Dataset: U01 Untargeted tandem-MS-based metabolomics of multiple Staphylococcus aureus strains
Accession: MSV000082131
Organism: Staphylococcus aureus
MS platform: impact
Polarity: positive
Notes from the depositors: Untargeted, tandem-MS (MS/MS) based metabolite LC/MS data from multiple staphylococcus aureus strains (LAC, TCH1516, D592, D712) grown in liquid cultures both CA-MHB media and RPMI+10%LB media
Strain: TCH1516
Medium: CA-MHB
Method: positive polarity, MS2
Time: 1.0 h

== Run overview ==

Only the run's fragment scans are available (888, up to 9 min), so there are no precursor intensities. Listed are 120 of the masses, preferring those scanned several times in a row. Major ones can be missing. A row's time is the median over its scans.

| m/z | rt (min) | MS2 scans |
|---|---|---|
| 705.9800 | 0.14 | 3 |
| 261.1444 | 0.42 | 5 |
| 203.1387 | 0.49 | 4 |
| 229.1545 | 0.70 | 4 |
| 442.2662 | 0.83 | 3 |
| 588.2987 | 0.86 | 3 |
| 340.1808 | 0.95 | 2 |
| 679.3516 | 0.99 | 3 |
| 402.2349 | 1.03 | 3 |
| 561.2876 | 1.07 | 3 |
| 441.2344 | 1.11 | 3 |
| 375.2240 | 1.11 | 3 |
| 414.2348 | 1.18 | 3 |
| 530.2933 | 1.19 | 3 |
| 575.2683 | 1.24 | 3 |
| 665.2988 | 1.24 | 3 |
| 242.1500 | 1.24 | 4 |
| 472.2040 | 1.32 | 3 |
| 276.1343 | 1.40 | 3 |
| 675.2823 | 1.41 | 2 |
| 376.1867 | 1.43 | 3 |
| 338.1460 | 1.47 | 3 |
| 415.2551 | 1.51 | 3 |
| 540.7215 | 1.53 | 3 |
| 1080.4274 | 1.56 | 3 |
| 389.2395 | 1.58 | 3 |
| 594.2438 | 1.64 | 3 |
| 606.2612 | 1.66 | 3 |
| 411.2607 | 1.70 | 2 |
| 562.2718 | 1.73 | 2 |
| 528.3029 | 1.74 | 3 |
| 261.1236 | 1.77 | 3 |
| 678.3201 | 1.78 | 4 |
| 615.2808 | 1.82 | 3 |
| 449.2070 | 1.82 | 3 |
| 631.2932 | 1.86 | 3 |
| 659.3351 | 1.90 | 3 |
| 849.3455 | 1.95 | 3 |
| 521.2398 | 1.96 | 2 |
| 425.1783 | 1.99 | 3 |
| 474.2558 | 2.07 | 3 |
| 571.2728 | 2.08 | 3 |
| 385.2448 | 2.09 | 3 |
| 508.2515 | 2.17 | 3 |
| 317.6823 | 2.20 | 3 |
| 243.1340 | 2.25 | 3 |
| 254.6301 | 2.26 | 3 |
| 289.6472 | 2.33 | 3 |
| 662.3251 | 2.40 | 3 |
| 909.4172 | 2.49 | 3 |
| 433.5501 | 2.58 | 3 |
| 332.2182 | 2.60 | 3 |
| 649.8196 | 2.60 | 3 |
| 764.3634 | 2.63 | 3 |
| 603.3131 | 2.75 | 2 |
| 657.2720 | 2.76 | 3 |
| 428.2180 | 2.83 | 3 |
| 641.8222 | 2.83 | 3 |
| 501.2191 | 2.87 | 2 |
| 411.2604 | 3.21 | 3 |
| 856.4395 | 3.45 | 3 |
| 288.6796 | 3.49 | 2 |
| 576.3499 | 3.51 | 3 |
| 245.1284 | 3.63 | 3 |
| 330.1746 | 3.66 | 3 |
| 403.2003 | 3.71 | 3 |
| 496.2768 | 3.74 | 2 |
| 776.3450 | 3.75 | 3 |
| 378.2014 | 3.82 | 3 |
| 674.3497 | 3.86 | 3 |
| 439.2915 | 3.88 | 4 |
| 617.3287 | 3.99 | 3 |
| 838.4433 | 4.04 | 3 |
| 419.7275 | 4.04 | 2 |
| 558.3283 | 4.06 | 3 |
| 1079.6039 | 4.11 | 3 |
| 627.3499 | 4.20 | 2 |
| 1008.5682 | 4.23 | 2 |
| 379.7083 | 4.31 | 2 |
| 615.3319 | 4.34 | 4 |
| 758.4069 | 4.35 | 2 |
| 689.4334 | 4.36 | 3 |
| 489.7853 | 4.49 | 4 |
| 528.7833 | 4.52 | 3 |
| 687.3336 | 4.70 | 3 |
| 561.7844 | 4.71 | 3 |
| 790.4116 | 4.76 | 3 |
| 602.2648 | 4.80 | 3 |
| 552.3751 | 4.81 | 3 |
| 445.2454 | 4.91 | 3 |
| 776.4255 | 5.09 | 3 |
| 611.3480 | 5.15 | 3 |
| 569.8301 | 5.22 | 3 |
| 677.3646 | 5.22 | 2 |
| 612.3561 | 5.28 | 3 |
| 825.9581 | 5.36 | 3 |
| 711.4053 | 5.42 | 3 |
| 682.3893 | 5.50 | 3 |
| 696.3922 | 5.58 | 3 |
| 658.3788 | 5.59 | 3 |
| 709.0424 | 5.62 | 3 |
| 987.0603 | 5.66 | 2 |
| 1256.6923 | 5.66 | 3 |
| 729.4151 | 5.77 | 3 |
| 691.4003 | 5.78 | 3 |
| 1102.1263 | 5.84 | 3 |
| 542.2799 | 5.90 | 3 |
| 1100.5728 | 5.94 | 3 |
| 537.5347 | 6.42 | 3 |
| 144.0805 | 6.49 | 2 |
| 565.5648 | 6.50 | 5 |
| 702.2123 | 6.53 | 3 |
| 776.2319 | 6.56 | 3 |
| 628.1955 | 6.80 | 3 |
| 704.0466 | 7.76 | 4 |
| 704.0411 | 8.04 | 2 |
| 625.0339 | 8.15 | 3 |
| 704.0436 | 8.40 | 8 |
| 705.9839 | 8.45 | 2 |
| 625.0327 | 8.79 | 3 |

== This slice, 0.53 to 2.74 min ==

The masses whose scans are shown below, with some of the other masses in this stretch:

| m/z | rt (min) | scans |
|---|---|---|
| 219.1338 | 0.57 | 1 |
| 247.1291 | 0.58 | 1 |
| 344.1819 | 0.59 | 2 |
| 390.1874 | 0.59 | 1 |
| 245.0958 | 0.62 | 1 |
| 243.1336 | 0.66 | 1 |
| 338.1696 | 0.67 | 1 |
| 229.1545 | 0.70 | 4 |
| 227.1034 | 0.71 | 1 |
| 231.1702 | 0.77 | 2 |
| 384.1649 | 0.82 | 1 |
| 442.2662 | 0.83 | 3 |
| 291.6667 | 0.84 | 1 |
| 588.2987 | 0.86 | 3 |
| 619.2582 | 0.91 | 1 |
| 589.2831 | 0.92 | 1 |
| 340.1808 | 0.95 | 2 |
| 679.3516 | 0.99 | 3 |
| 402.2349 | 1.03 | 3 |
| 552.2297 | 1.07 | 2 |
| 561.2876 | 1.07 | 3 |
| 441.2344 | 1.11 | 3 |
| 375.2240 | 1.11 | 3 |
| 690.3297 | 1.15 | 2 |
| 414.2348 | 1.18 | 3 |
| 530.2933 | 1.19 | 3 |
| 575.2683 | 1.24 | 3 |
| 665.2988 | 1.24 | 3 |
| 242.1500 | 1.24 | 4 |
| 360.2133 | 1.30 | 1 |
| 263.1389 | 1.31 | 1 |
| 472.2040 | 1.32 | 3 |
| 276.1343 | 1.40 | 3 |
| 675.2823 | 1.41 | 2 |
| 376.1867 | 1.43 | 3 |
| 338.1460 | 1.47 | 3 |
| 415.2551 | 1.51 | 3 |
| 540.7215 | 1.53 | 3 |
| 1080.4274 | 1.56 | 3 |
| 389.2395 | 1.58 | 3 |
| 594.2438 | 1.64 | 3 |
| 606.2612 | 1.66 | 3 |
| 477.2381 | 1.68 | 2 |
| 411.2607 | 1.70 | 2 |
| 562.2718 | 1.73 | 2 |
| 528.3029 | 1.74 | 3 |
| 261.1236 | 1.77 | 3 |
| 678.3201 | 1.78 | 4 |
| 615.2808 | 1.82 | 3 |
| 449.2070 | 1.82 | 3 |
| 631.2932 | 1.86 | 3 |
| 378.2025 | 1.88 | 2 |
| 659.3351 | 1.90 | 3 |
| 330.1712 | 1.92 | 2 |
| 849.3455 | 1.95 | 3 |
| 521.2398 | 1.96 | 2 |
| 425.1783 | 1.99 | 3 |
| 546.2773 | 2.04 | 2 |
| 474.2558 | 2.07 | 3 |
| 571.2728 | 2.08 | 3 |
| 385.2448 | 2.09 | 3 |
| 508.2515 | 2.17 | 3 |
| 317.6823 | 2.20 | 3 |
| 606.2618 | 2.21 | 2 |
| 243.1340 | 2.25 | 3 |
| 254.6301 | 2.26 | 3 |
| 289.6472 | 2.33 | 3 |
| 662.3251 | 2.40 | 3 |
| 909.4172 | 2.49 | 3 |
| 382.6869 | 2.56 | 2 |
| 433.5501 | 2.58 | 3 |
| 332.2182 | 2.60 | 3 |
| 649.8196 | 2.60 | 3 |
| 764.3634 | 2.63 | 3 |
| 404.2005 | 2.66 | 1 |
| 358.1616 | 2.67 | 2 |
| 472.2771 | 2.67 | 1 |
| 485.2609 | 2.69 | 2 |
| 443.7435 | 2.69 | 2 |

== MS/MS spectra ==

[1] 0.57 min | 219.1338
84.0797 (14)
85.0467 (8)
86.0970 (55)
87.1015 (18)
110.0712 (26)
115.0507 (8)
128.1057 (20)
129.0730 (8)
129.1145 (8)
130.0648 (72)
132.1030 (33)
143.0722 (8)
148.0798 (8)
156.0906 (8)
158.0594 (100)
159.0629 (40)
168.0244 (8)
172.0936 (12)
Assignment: Composition C9H19N2O4+; not identified further. This scan alone may not settle the call.

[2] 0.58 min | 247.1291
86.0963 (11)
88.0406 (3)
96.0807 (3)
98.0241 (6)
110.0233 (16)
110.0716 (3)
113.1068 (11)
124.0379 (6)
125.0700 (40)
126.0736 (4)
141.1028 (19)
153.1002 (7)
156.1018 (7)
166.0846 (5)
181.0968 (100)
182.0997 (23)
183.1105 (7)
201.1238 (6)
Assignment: [M+H]+ of C10H18N2O5; a weak lead is aspartylleucine, CC(C)CC(NC(=O)C(N)CC(=O)O)C(=O)O or something close to it.
Fragment ions: 86.0963 = C5H12N+; 98.0241 = C4H4NO2+; 110.0233 = C5H4NO2+; 113.1068 = C6H13N2+; 124.0379 = C6H6NO2+; 125.0700 = C6H9N2O+; 141.1028 = C7H13N2O+; 156.1018 = C8H14NO2+ (loss of C2H5NO3); 166.0846 = C9H12NO2+; 181.0968 = C9H13N2O2+; 201.1238 = C9H17N2O3+ (loss of CH2O2)

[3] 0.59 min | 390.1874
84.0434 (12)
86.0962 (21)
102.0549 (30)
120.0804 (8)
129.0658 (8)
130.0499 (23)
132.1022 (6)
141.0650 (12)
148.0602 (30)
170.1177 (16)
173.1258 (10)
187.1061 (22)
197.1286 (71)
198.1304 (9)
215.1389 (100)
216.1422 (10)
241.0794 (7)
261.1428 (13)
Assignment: [M+H]+ of C16H27N3O8; a weak lead is Glu-Leu-Glu, CC(C)CC(NC(=O)C(N)CCC(=O)O)C(=O)NC(CCC(=O)O)C(=O)O or something close to it.
Fragment ions: 84.0434 = C4H6NO+; 86.0962 = C5H12N+; 102.0549 = C4H8NO2+; 120.0804 = C8H10N+; 129.0658 = C5H9N2O2+; 130.0499 = C5H8NO3+; 132.1022 = C6H14NO2+; 141.0650 = C6H9N2O2+; 148.0602 = C5H10NO4+; 170.1177 = C9H16NO2+; 187.1061 = C8H15N2O3+; 197.1286 = C10H17N2O2+; 215.1389 = C10H19N2O3+; 261.1428 = C11H21N2O5+
Chance of each structure for C16H27N3O8 [M+H]+: Glu-Leu-Glu, CC(C)CC(NC(=O)C(N)CCC(=O)O)C(=O)NC(CCC(=O)O)C(=O)O, p=0.21; none of these, p=0.79

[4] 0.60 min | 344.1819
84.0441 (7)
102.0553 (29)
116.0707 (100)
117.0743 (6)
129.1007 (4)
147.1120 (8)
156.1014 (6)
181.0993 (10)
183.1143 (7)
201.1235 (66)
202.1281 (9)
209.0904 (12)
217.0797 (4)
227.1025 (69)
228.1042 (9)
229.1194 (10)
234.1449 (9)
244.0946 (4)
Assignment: [M+H]+ of C15H25N3O6; a weak lead is Glu-Val-Pro, CC(C)C(NC(=O)C(N)CCC(=O)O)C(=O)N1CCCC1C(=O)O or something close to it.
Fragment ions: 84.0441 = C4H6NO+; 102.0553 = C4H8NO2+; 116.0707 = C5H10NO2+; 129.1007 = C6H13N2O+; 147.1120 = C6H15N2O2+; 156.1014 = C8H14NO2+; 181.0993 = C14H13+; 201.1235 = C9H17N2O3+; 209.0904 = C10H13N2O3+; 217.0797 = C8H13N2O5+; 227.1025 = C10H15N2O4+; 229.1194 = C10H17N2O4+; 234.1449 = C9H20N3O4+; 244.0946 = C14H14NO3+

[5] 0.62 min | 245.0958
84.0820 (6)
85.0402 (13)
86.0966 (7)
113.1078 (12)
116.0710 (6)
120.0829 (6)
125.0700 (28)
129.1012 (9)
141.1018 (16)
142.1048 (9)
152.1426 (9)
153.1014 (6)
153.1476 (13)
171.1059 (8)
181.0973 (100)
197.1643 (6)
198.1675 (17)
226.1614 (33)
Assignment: C10H17N2O3S+; most likely C10H16N2O3S as [M+H]+. No structure assigned. Class: Carboxylic acids and derivatives. This scan alone may not settle the call.
Fragment ions: 85.0402 = C3H5N2O+; 86.0966 = C5H12N+; 113.1078 = C6H13N2+; 116.0710 = C5H10NO2+; 120.0829 = C5H14NS+; 125.0700 = C6H9N2O+; 129.1012 = C6H13N2O+; 141.1018 = C7H13N2O+; 153.1014 = C8H13N2O+ (loss of C2H4O2S); 181.0973 = C9H13N2O2+ (loss of CH4OS)
Chance of each structure for C10H16N2O3S [M+H]+: Cyclo(L-Pro-OMet), C[S+]([O-])CCC1NC(=O)C2CCCN2C1=O, p=0.33; none of these, p=0.67

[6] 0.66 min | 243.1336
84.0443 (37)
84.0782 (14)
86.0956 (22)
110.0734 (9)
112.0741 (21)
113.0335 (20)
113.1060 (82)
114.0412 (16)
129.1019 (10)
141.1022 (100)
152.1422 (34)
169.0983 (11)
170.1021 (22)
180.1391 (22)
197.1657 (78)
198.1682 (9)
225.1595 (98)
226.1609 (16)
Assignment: C11H19N2O4+; most likely C11H18N2O4 as [M+H]+. No structure assigned.
Fragment ions: 84.0443 = C4H6NO+; 86.0956 = C5H12N+; 112.0741 = C6H10NO+; 113.0335 = C4H5N2O2+; 113.1060 = C6H13N2+; 129.1019 = C6H13N2O+; 141.1022 = C7H13N2O+; 152.1422 = C10H18N+ (loss of CHNO4); 169.0983 = C8H13N2O2+ (loss of C3H6O2)

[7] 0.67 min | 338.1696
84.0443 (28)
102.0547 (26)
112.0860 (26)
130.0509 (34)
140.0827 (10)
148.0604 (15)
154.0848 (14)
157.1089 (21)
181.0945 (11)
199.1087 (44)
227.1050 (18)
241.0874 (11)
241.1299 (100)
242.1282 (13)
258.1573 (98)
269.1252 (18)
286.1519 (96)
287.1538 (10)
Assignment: Fragments with one fitting formula: 102.0547 C4H8NO2+, 84.0443 C4H6NO+. Ranked ion formulas (unconfirmed): C16H24N3O5+ 0.13. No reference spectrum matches.

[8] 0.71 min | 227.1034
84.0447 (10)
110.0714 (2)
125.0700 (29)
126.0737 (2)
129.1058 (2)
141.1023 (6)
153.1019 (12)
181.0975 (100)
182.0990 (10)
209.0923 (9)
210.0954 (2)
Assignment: [M+H]+ of C10H14N2O4; a weak lead is Cyclo(Pro-Glu), O=C(O)CCC1NC(=O)C2CCCN2C1=O or something close to it.
Fragment ions: 84.0447 = C4H6NO+; 125.0700 = C6H9N2O+; 141.1023 = C7H13N2O+ (loss of C3H2O3); 153.1019 = C8H13N2O+ (loss of C2H2O3); 181.0975 = C9H13N2O2+ (loss of CH2O2); 209.0923 = C10H13N2O3+ (loss of H2O)

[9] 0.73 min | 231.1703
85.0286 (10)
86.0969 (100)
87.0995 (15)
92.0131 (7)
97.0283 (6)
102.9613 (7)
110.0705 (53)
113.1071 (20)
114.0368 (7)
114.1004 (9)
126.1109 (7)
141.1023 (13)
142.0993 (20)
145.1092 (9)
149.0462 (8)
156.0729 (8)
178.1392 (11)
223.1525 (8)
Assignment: C11H23N2O3+; most likely C11H22N2O3 as [M+H]+. No structure assigned. This scan alone may not settle the call.
Fragment ions: 85.0286 = C4H5O2+; 86.0969 = C5H12N+; 97.0283 = C5H5O2+; 113.1071 = C6H13N2+; 141.1023 = C7H13N2O+ (loss of C4H10O2)

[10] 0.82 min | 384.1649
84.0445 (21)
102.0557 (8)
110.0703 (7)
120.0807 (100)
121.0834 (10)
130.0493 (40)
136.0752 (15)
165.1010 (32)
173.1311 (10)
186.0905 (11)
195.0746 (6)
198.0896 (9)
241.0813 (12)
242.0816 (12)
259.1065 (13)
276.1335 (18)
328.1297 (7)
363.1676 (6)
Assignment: Fragments with one fitting formula: 120.0807 C8H10N+, 102.0557 C4H8NO2+, 84.0445 C4H6NO+. No formula scored well. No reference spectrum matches.

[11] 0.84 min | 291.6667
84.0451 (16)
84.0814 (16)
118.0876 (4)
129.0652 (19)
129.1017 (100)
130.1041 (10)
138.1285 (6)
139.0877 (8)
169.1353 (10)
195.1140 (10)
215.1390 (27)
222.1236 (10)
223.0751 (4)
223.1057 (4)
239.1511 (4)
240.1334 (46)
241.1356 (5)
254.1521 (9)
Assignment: Fragments with one fitting formula: 84.0814 C5H10N+, 84.0451 C4H6NO+. No formula scored well. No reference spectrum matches.

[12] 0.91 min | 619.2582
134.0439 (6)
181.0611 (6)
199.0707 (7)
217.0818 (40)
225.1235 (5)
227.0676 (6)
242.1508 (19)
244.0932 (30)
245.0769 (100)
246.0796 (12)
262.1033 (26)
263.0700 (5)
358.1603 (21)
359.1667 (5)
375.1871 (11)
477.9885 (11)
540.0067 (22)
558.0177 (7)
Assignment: C24H39N6O13+; most likely C24H38N6O13 as [M+H]+. No structure assigned.
Fragment ions: 134.0439 = C4H8NO4+; 181.0611 = C8H9N2O3+; 225.1235 = C11H17N2O3+; 244.0932 = C9H14N3O5+; 262.1033 = C9H16N3O6+; 358.1603 = C15H24N3O7+

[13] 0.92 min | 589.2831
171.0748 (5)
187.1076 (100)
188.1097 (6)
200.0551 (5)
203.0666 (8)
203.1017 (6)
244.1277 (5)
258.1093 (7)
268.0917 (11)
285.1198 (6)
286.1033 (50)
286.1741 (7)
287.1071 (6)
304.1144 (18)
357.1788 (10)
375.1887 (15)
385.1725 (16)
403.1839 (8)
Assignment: Tentative composition C24H41N6O11+.
Fragment ions: 187.1076 = C8H15N2O3+; 203.1017 = C8H15N2O4+; 244.1277 = C10H18N3O4+; 268.0917 = C11H14N3O5+; 286.1033 = C11H16N3O6+; 304.1144 = C11H18N3O7+; 357.1788 = C15H25N4O6+

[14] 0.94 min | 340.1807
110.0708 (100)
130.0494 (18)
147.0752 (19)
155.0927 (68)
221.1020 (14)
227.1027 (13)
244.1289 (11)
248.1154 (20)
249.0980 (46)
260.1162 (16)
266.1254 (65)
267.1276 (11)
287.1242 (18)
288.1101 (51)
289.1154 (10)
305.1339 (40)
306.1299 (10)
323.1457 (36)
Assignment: Fragments with one fitting formula: 147.0752 C5H11N2O3+, 130.0494 C5H8NO3+. No formula scored well. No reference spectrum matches.

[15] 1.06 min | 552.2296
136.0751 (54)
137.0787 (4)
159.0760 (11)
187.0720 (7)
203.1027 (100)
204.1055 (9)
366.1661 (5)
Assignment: [M+H]+ of C24H33N5O10; a weak lead is CC(NC(=O)C(N)CC(=O)O)C(=O)NC(Cc1ccc(O)cc1)C(=O)N1CCCC1C(=O)NC(CO)C(=O)O or something close to it.
Fragment ions: 136.0751 = C8H10NO+; 159.0760 = C6H11N2O3+; 187.0720 = C7H11N2O4+; 203.1027 = C8H15N2O4+

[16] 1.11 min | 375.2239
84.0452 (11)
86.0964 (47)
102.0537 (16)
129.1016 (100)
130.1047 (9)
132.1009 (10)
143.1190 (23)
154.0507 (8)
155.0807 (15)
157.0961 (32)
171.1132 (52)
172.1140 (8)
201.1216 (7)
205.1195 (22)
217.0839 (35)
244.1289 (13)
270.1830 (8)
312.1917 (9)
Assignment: C16H31N4O6+; most likely C16H30N4O6 as [M+H]+. No structure assigned.
Fragment ions: 84.0452 = C4H6NO+; 86.0964 = C5H12N+; 129.1016 = C6H13N2O+; 132.1009 = C6H14NO2+; 154.0507 = C7H8NO3+; 155.0807 = C7H11N2O2+; 157.0961 = C7H13N2O2+; 171.1132 = C8H15N2O2+; 201.1216 = C9H17N2O3+; 205.1195 = C8H17N2O4+; 217.0839 = C13H13O3+; 244.1289 = C10H18N3O4+; 312.1917 = C15H26N3O4+ (loss of CH5NO2)

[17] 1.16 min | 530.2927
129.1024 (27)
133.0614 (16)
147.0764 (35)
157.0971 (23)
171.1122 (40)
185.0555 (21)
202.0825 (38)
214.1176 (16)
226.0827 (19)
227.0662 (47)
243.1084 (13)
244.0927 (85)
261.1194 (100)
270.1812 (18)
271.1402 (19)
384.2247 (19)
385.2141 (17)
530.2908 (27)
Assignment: [M+H]+ of C22H39N7O8; a weak lead is CCC(C)C(N)C(=O)NCC(=O)NC(C(=O)NC(CC(N)=O)C(=O)NC(CCC(N)=O)C(=O)O)C(C)C or something close to it.
Fragment ions: 129.1024 = C6H13N2O+; 133.0614 = C4H9N2O3+; 147.0764 = C5H11N2O3+; 157.0971 = C7H13N2O2+; 171.1122 = C8H15N2O2+; 214.1176 = C9H16N3O3+; 261.1194 = C9H17N4O5+; 270.1812 = C13H24N3O3+; 384.2247 = C17H30N5O5+; 530.2908 = C22H40N7O8+ precursor
Chance of each structure for C22H39N7O8 [M+H]+: CCC(C)C(N)C(=O)NCC(=O)NC(C(=O)NC(CC(N)=O)C(=O)NC(CCC(N)=O)C(=O)O)C(C)C, p=0.14; CC(C)CC(N)C(=O)NCC(=O)NC(C(=O)NC(CC(N)=O)C(=O)NC(CCC(N)=O)C(=O)O)C(C)C (in silico), p=0.03; none of these, p=0.83

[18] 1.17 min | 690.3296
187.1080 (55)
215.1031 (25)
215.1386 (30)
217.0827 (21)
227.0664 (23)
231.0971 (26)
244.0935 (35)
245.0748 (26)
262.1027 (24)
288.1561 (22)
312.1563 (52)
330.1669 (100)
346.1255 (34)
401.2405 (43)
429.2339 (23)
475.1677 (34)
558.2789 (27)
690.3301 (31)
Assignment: C28H48N7O13+; most likely C28H47N7O13 as [M+H]+. No structure assigned.
Fragment ions: 187.1080 = C8H15N2O3+; 215.1386 = C10H19N2O3+; 475.1677 = C18H27N4O11+; 690.3301 = C28H48N7O13+ precursor

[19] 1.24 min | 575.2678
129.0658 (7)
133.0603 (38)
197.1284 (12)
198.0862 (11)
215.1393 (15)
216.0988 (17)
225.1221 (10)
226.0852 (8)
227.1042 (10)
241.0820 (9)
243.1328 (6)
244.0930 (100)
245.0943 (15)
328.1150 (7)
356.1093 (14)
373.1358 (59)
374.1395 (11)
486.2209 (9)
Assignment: Tentative composition C23H39N6O11+.
Fragment ions: 129.0658 = C5H9N2O2+; 133.0603 = C4H9N2O3+; 197.1284 = C10H17N2O2+; 198.0862 = C8H12N3O3+; 215.1393 = C10H19N2O3+; 225.1221 = C11H17N2O3+; 226.0852 = C14H12NO2+; 244.0930 = C9H14N3O5+; 328.1150 = C13H18N3O7+; 356.1093 = C14H18N3O8+; 373.1358 = C14H21N4O8+

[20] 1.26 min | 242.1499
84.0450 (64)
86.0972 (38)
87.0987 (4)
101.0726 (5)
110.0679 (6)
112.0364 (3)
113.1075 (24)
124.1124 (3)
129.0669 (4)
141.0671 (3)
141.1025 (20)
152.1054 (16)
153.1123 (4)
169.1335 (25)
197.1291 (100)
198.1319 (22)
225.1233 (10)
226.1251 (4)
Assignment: [M+H]+ of C11H19N3O3; a weak lead is CC(C)CC1NC(=O)C(CCC(N)=O)NC1=O or something close to it. Class: Carboxylic acids and derivatives.
Fragment ions: 84.0450 = C4H6NO+; 86.0972 = C5H12N+; 113.1075 = C6H13N2+; 141.1025 = C7H13N2O+; 152.1054 = C9H14NO+ (loss of C2H6N2O2); 169.1335 = C9H17N2O+ (loss of C2H3NO2); 197.1291 = C10H17N2O2+ (loss of CH3NO); 225.1233 = C11H17N2O3+ (loss of NH3)

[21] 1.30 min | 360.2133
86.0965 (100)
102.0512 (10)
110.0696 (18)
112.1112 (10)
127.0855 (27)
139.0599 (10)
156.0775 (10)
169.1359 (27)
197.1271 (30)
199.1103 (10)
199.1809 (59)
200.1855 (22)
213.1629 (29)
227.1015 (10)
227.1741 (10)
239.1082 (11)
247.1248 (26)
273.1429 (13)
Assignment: C16H30N3O6+; most likely C16H29N3O6 as [M+H]+. No structure assigned. This scan alone may not settle the call.
Fragment ions: 86.0965 = C5H12N+; 110.0696 = C5H8N3+; 112.1112 = C7H14N+; 127.0855 = C6H11N2O+; 139.0599 = C4H11O5+; 197.1271 = C10H17N2O2+; 199.1103 = C14H15O+; 199.1809 = C11H23N2O+; 227.1015 = C10H15N2O4+; 227.1741 = C12H23N2O2+; 273.1429 = C12H21N2O5+ (loss of C4H9NO)
Chance of each structure for C16H29N3O6 [M+H]+: Ile-Ile-Asp, CCC(C)C(N)C(=O)NC(C(=O)NC(CC(=O)O)C(=O)O)C(C)CC, p=0.04; Ile-Leu-Asp, CCC(C)C(N)C(=O)NC(CC(C)C)C(=O)NC(CC(=O)O)C(=O)O, p=0.04; Leu-Ile-Asp, CCC(C)C(NC(=O)C(N)CC(C)C)C(=O)NC(CC(=O)O)C(=O)O, p=0.04; Leu-Leu-Asp, CC(C)CC(N)C(=O)NC(CC(C)C)C(=O)NC(CC(=O)O)C(=O)O, p=0.03; none of these, p=0.85

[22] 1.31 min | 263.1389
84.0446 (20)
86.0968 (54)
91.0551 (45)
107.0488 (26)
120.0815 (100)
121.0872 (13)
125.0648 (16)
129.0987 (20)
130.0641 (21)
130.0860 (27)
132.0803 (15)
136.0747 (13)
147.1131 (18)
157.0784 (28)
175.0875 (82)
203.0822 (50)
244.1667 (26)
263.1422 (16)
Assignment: Tentative composition C14H19N2O3+.
Fragment ions: 84.0446 = C4H6NO+; 86.0968 = C5H12N+; 91.0551 = C7H7+; 107.0488 = C7H7O+; 120.0815 = C8H10N+; 130.0641 = C9H8N+; 130.0860 = C6H12NO2+; 132.0803 = C9H10N+; 136.0747 = C8H10NO+; 147.1131 = C6H15N2O2+; 175.0875 = C10H11N2O+ (loss of C4H8O2); 203.0822 = C11H11N2O2+ (loss of C3H8O)

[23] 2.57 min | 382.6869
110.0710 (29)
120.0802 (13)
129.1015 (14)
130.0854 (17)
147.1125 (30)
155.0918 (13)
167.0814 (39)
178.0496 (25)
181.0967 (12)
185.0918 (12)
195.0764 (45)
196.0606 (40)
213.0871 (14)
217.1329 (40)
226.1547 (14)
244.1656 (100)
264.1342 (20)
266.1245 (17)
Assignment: No formula scored well. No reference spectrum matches.

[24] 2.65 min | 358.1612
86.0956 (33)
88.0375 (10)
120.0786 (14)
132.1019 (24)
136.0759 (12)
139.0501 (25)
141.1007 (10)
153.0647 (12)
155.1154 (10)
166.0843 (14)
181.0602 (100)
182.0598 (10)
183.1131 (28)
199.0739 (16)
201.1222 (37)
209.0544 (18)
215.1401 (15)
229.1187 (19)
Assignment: Tentative composition C15H24N3O7+.
Fragment ions: 86.0956 = C5H12N+; 132.1019 = C6H14NO2+; 136.0759 = C8H10NO+; 139.0501 = C6H7N2O2+; 141.1007 = C7H13N2O+; 153.0647 = C7H9N2O2+; 181.0602 = C8H9N2O3+; 182.0598 = C12H8NO+; 183.1131 = C9H15N2O2+; 199.0739 = C13H11O2+; 201.1222 = C9H17N2O3+; 209.0544 = C9H9N2O4+; 215.1401 = C10H19N2O3+; 229.1187 = C10H17N2O4+

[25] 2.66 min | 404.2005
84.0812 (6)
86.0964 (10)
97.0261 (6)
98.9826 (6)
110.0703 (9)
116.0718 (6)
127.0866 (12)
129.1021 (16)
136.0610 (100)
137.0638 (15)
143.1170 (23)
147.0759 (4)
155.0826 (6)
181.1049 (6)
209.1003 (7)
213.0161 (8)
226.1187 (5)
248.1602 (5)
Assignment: Fragments with one fitting formula: 86.0964 C5H12N+, 84.0812 C5H10N+. No formula scored well. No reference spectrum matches.

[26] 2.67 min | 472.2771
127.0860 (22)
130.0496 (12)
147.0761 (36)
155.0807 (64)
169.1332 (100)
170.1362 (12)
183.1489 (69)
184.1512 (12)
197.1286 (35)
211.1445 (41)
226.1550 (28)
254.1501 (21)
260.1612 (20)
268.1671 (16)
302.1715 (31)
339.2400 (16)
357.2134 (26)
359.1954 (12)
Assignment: C21H38N5O7+; most likely C21H37N5O7 as [M+H]+. No structure assigned. Class: Polypeptides.
Fragment ions: 127.0860 = C6H11N2O+; 130.0496 = C5H8NO3+; 147.0761 = C5H11N2O3+; 155.0807 = C7H11N2O2+; 169.1332 = C9H17N2O+; 183.1489 = C10H19N2O+; 197.1286 = C10H17N2O2+; 211.1445 = C11H19N2O2+; 226.1550 = C11H20N3O2+; 254.1501 = C12H20N3O3+; 302.1715 = C13H24N3O5+; 339.2400 = C17H31N4O3+; 357.2134 = C16H29N4O5+; 359.1954 = C20H27N2O4+

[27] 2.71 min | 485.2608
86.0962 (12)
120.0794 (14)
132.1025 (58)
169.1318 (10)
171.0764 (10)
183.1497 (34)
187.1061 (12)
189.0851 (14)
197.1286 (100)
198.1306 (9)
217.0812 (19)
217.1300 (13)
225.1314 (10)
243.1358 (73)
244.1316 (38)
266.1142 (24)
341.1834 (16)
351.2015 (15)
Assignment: Composition C22H37N4O8+; not identified further. This scan alone may not settle the call.
Fragment ions: 86.0962 = C5H12N+; 120.0794 = C8H10N+; 132.1025 = C6H14NO2+; 169.1318 = C9H17N2O+; 171.0764 = C7H11N2O3+; 183.1497 = C10H19N2O+; 187.1061 = C8H15N2O3+; 189.0851 = C7H13N2O4+; 197.1286 = C10H17N2O2+; 217.0812 = C8H13N2O5+; 217.1300 = C8H17N4O3+; 244.1316 = C15H18NO2+; 266.1142 = C12H16N3O4+

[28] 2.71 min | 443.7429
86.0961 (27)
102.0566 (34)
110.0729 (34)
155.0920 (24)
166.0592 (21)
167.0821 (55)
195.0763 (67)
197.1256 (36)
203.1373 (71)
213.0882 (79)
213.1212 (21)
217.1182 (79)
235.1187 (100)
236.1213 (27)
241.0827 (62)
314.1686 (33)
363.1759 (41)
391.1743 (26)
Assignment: Fragments with one fitting formula: 86.0961 C5H12N+. No formula scored well. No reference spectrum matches.

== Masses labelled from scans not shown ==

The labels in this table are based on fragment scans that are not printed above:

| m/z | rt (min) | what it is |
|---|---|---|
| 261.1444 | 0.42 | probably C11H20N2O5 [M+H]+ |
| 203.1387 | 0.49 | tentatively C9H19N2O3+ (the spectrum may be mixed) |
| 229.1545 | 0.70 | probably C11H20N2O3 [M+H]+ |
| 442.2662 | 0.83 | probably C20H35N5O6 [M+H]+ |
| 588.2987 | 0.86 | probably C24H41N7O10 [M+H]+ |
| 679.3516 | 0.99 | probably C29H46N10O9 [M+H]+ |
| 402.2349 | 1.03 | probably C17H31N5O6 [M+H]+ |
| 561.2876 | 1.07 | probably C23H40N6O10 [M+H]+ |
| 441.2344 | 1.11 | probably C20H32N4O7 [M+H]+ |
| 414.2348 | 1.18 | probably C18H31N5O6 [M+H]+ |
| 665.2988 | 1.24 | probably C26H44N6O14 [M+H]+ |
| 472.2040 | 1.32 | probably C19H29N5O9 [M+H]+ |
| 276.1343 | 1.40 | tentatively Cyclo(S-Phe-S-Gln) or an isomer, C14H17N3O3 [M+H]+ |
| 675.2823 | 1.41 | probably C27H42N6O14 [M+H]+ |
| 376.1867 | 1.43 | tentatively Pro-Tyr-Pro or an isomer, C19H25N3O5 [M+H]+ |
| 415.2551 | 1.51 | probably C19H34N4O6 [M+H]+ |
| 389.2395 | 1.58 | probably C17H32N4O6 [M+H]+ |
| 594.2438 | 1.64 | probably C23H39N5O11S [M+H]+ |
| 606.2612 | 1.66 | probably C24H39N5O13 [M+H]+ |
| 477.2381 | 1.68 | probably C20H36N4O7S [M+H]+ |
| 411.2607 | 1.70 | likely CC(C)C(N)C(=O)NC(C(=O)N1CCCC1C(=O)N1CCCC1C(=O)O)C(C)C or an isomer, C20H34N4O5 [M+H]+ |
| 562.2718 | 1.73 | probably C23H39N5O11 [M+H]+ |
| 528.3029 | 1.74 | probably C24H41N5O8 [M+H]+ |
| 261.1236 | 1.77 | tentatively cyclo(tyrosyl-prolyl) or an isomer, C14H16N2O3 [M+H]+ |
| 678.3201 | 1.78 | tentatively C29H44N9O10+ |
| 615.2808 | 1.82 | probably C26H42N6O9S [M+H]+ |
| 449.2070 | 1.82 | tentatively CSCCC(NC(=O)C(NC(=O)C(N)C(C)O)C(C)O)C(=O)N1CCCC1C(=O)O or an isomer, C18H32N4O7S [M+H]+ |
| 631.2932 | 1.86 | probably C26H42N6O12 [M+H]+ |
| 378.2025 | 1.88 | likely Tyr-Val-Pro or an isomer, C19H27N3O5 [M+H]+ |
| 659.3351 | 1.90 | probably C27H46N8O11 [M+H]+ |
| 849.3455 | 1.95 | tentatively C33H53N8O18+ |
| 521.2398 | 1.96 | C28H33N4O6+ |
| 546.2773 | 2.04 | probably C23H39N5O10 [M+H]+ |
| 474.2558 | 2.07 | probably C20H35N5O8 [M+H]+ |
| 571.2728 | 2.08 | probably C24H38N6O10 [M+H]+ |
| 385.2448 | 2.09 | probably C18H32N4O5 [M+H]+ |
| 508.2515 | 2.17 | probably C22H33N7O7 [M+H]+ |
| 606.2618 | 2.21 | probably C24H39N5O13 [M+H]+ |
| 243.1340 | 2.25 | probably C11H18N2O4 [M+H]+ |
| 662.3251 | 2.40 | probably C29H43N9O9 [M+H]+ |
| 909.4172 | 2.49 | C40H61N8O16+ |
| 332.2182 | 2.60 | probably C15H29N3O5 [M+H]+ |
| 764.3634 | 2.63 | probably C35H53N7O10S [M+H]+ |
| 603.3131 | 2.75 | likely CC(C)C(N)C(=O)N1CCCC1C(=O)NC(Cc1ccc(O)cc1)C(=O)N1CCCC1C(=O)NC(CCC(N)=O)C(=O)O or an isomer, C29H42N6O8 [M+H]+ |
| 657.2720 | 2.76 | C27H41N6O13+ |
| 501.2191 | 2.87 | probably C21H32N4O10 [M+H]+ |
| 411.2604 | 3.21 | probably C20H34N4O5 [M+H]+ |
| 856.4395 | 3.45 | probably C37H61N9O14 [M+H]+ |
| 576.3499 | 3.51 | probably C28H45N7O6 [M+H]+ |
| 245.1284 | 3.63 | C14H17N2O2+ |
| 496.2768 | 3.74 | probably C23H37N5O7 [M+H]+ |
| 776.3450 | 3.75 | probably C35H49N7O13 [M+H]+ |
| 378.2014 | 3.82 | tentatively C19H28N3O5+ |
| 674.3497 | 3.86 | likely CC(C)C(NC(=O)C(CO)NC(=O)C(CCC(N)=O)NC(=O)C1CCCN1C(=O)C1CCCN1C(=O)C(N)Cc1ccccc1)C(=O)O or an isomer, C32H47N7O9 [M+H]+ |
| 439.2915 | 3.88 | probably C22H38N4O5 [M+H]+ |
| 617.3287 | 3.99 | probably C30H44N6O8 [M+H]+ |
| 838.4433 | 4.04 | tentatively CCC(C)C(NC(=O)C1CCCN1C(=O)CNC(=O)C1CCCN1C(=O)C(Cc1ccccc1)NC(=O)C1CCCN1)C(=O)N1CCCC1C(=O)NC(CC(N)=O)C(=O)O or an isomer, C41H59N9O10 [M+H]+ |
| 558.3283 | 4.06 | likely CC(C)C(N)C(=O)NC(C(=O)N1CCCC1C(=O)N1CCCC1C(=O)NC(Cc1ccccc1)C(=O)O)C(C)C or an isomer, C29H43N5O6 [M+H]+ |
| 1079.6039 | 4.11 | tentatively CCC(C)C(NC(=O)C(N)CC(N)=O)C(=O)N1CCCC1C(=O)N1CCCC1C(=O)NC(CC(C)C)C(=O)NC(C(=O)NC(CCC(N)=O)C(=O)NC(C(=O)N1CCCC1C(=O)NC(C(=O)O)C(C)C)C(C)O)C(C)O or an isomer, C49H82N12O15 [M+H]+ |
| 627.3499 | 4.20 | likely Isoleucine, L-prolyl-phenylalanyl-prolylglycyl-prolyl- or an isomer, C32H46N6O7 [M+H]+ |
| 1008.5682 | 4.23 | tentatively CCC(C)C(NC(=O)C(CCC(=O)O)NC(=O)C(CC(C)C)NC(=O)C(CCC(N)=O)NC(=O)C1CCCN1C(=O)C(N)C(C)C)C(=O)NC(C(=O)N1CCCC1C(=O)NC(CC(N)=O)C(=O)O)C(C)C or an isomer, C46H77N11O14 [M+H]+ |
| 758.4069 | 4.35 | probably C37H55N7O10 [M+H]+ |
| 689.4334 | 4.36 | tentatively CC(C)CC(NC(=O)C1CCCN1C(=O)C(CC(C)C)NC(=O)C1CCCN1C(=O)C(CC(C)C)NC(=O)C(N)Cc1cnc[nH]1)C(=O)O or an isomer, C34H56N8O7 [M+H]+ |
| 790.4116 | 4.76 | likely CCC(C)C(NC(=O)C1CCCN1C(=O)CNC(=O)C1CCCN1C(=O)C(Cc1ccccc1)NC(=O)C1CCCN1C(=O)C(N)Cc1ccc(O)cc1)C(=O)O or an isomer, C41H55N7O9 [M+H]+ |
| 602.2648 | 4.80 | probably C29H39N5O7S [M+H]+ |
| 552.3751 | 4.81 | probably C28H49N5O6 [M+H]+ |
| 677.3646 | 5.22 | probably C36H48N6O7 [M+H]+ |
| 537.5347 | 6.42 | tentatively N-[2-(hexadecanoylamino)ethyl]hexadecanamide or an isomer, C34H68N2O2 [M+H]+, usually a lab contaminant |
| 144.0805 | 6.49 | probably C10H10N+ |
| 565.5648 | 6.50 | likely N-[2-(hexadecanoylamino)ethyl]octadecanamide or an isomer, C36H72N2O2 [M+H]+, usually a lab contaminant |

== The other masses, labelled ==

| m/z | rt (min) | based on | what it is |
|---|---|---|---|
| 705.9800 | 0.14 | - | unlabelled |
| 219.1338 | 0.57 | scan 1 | probably C9H19N2O4+ |
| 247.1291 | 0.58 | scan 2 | tentatively aspartylleucine or an isomer, C10H18N2O5 [M+H]+ |
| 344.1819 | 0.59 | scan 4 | tentatively Glu-Val-Pro or an isomer, C15H25N3O6 [M+H]+ |
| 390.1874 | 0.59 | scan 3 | tentatively Glu-Leu-Glu or an isomer, C16H27N3O8 [M+H]+ |
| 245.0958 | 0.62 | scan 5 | probably C10H16N2O3S [M+H]+ |
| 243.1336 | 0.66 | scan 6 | probably C11H18N2O4 [M+H]+ |
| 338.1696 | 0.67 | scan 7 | unlabelled |
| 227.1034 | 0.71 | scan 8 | tentatively Cyclo(Pro-Glu) or an isomer, C10H14N2O4 [M+H]+ |
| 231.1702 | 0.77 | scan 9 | probably C11H22N2O3 [M+H]+ |
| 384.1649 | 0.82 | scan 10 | unlabelled |
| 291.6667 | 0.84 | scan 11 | unlabelled |
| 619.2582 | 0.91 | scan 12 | probably C24H38N6O13 [M+H]+ |
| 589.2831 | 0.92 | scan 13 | tentatively C24H41N6O11+ |
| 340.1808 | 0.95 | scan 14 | unlabelled |
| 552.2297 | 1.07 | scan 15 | tentatively CC(NC(=O)C(N)CC(=O)O)C(=O)NC(Cc1ccc(O)cc1)C(=O)N1CCCC1C(=O)NC(CO)C(=O)O or an isomer, C24H33N5O10 [M+H]+ |
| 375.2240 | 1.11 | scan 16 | probably C16H30N4O6 [M+H]+ |
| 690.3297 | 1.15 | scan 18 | probably C28H47N7O13 [M+H]+ |
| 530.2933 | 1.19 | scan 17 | tentatively CCC(C)C(N)C(=O)NCC(=O)NC(C(=O)NC(CC(N)=O)C(=O)NC(CCC(N)=O)C(=O)O)C(C)C or an isomer, C22H39N7O8 [M+H]+ |
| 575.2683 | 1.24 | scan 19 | tentatively C23H39N6O11+ |
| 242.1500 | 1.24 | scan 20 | tentatively CC(C)CC1NC(=O)C(CCC(N)=O)NC1=O or an isomer, C11H19N3O3 [M+H]+ |
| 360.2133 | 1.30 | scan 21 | probably C16H29N3O6 [M+H]+ |
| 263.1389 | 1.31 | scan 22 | tentatively C14H19N2O3+ |
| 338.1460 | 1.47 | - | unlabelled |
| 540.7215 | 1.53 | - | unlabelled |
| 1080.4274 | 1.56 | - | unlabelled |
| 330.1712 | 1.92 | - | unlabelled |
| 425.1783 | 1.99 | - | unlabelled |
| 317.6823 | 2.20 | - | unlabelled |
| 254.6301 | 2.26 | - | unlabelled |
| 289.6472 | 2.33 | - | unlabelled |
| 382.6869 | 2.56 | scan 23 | unlabelled |
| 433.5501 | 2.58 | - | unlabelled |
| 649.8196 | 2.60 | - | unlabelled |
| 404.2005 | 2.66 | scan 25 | unlabelled |
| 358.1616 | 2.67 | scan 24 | tentatively C15H24N3O7+ |
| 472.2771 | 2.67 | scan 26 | probably C21H37N5O7 [M+H]+ |
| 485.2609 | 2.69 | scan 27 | probably C22H37N4O8+ |
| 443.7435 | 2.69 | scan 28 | unlabelled |
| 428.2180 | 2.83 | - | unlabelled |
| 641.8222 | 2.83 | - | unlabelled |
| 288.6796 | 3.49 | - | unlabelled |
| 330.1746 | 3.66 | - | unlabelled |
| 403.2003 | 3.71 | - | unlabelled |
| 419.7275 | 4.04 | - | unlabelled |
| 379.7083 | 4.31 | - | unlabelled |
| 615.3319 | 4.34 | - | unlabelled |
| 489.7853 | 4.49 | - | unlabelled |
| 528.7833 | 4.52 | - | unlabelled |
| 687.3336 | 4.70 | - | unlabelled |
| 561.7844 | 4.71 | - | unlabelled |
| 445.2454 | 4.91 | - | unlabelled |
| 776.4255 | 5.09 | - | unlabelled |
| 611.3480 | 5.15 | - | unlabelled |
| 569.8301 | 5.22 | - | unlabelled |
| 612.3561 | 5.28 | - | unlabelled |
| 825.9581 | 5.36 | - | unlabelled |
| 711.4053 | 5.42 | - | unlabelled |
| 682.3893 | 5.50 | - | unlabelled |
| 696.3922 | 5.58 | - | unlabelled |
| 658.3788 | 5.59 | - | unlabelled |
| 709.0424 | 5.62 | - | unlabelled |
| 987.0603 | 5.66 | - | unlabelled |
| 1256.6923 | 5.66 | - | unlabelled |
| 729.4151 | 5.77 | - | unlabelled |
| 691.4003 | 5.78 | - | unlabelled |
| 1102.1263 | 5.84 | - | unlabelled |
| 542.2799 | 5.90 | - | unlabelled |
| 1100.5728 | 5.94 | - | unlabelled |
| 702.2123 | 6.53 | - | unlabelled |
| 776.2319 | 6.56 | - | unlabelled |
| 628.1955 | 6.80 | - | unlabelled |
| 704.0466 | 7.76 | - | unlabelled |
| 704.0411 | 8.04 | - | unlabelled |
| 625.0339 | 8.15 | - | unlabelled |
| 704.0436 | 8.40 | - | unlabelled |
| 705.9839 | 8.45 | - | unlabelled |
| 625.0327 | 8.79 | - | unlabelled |